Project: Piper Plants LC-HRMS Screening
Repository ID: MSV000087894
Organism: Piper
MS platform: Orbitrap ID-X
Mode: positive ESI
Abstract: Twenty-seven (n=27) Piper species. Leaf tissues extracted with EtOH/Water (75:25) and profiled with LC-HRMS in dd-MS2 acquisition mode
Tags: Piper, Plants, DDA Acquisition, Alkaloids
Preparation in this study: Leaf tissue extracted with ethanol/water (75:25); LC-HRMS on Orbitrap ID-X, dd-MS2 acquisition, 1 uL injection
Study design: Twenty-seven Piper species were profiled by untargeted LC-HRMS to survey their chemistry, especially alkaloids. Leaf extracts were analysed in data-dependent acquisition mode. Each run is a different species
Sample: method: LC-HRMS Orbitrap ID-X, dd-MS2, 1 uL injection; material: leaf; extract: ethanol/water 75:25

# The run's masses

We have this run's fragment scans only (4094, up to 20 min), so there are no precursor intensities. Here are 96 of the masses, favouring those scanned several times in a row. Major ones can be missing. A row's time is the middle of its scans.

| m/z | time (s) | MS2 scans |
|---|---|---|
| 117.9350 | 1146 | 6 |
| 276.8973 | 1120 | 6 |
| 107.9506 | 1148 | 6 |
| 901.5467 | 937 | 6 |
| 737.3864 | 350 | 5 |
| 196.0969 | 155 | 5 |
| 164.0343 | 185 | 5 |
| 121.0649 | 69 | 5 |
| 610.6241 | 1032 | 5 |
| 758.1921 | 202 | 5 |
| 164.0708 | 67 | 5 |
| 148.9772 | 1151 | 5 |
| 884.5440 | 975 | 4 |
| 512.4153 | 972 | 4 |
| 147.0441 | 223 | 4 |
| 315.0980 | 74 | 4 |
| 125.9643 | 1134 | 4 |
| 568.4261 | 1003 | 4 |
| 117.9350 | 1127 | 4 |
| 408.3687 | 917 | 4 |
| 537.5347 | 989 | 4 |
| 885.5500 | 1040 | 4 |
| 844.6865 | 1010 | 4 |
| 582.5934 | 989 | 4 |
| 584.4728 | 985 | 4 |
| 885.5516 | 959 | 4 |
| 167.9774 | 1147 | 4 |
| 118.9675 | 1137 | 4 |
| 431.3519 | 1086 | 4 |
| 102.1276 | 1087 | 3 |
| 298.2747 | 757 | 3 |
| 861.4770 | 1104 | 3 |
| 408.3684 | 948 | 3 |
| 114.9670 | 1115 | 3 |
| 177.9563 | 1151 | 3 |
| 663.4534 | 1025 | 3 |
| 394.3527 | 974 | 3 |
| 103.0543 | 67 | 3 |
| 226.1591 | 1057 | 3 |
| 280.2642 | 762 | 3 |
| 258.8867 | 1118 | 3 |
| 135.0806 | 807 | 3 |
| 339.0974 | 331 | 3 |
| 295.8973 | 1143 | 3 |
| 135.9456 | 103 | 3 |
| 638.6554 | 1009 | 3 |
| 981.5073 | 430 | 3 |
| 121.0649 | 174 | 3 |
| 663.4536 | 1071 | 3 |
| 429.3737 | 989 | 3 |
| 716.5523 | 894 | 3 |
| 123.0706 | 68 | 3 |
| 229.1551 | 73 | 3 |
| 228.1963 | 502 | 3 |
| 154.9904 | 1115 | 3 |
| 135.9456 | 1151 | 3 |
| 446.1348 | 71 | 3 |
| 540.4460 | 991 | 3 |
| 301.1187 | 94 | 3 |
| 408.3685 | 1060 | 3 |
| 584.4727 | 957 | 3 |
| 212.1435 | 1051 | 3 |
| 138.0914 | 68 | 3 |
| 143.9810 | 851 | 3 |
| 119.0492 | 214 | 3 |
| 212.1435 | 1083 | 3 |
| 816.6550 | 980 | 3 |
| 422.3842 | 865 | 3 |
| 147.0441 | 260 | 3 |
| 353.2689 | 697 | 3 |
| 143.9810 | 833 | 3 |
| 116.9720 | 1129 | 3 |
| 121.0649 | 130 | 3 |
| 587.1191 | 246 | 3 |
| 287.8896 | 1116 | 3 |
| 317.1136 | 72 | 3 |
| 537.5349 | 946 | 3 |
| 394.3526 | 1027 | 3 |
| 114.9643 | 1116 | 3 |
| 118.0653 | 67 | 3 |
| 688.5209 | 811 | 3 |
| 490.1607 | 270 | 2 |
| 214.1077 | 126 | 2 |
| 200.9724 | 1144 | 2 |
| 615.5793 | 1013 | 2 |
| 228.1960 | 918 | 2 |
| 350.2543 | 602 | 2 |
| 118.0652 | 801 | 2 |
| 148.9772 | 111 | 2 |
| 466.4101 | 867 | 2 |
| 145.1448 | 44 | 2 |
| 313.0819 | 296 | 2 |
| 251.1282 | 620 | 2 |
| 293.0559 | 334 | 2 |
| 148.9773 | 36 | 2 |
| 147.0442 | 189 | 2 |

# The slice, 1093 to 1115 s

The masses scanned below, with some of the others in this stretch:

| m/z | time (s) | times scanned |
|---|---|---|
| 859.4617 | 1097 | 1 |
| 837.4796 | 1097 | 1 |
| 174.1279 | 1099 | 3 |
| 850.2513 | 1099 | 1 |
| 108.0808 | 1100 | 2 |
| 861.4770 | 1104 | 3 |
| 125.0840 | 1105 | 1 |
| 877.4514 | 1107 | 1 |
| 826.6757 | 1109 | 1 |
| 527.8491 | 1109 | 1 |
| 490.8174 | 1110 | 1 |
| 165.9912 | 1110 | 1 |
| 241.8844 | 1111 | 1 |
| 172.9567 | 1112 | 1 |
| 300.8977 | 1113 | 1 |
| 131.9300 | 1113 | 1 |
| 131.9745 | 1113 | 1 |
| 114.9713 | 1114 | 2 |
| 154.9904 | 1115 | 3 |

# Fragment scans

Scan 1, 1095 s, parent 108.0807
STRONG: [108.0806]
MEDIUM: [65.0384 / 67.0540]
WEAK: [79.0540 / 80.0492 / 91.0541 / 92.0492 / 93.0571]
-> The ion is C7H10N+. (p = 1.00).
Peaks:
- 65.0384: C5H5+ loss of C2H5N
- 67.0540: C5H7+ loss of C2H3N
- 79.0540: C6H7+ loss of CH3N
- 80.0492: C5H6N+ loss of C2H4
- 92.0492: C6H6N+ loss of CH4
- 93.0571: C6H7N+•
- 108.0806: C7H10N+ precursor

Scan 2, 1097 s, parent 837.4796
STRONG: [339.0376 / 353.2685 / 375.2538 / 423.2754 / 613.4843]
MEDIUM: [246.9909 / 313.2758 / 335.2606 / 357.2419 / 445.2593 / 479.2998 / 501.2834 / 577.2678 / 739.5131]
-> No formula scored well. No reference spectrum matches.

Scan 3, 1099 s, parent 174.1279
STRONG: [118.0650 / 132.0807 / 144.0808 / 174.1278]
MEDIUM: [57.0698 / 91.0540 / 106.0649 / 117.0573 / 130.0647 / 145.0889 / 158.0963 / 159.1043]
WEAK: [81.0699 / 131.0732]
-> Putatively 2,2,4-Trimethyl-1,2-dihydroquinoline (C12H15N, [M+H]+): CC1=CC(C)(C)Nc2ccccc21.
Peaks:
- 57.0698: C4H9+ loss of C8H7N
- 91.0540: C7H7+ loss of C5H9N
- 106.0649: C7H8N+ loss of C5H8
- 117.0573: C8H7N+•
- 118.0650: C8H8N+ loss of C4H8
- 130.0647: C9H8N+ loss of C3H8
- 132.0807: C9H10N+ loss of C3H6
- 144.0808: C10H10N+ loss of C2H6
- 145.0889: C10H11N+•
- 158.0963: C11H12N+ loss of CH4
- 159.1043: C11H13N+•
- 174.1278: C12H16N+ precursor

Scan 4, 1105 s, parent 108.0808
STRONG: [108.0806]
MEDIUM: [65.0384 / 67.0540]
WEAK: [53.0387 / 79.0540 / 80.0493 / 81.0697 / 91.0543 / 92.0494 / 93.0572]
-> The ion is C7H10N+. (p = 1.00).
Peaks:
- 65.0384: C5H5+ loss of C2H5N
- 67.0540: C5H7+ loss of C2H3N
- 79.0540: C6H7+ loss of CH3N
- 80.0493: C5H6N+ loss of C2H4
- 92.0494: C6H6N+ loss of CH4
- 93.0572: C6H7N+•
- 108.0806: C7H10N+ precursor

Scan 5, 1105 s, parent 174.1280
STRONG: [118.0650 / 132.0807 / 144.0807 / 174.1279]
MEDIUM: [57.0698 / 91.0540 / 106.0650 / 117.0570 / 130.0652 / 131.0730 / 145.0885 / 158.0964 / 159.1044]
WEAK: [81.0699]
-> [M+H]+ of 2,2,4-Trimethyl-1,2-dihydroquinoline (C12H15N); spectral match. CC1=CC(C)(C)Nc2ccccc21.
Peaks:
- 57.0698: C4H9+ loss of C8H7N
- 91.0540: C7H7+ loss of C5H9N
- 106.0650: C7H8N+ loss of C5H8
- 117.0570: C8H7N+•
- 118.0650: C8H8N+ loss of C4H8
- 130.0652: C9H8N+ loss of C3H8
- 131.0730: C9H9N+•
- 132.0807: C9H10N+ loss of C3H6
- 144.0807: C10H10N+ loss of C2H6
- 145.0885: C10H11N+•
- 158.0964: C11H12N+ loss of CH4
- 159.1044: C11H13N+•
- 174.1279: C12H16N+ precursor

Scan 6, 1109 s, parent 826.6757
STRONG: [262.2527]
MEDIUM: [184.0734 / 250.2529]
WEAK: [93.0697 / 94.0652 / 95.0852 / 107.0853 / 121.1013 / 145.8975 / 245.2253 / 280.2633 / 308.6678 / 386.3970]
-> C48H92NO9+; most likely C48H91NO9 as [M+H]+. No structure assigned. (p = 0.91).
Peaks:
- 250.2529: C17H32N+
- 262.2527: C18H32N+
- 280.2633: C18H34NO+

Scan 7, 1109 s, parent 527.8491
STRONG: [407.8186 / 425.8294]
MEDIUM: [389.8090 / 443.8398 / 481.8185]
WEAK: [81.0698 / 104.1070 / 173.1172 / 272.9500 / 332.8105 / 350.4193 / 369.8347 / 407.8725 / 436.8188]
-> Reads as inorganic or metal-containing ion. (p = 0.80)

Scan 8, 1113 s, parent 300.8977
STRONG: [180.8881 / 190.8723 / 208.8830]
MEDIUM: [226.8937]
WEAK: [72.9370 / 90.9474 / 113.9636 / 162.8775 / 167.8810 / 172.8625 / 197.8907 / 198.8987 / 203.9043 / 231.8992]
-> Reads as inorganic or metal-containing ion. (p = 0.80)

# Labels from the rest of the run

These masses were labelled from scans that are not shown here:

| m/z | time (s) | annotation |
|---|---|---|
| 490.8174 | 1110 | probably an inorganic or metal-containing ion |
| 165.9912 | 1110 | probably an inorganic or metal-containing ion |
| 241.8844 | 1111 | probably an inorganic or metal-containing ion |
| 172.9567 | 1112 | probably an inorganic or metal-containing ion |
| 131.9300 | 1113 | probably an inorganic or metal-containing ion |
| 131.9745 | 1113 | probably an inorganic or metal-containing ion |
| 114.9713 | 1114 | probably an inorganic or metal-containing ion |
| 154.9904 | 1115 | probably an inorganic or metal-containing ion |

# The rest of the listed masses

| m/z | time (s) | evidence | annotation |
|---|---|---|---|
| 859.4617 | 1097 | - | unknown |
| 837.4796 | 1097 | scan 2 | unknown |
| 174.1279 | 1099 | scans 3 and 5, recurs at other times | putatively 2,2,4-Trimethyl-1,2-dihydroquinoline, C12H15N [M+H]+, usually a lab contaminant (perhaps background, or a peak's tail) |
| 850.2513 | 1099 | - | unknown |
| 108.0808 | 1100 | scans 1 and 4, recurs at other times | C7H10N+ (perhaps background, or a peak's tail) |
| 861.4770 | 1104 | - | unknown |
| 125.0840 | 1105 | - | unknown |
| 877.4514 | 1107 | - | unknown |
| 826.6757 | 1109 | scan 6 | probably C48H91NO9 [M+H]+ |
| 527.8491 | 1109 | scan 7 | probably an inorganic or metal-containing ion |
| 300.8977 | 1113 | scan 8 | probably an inorganic or metal-containing ion |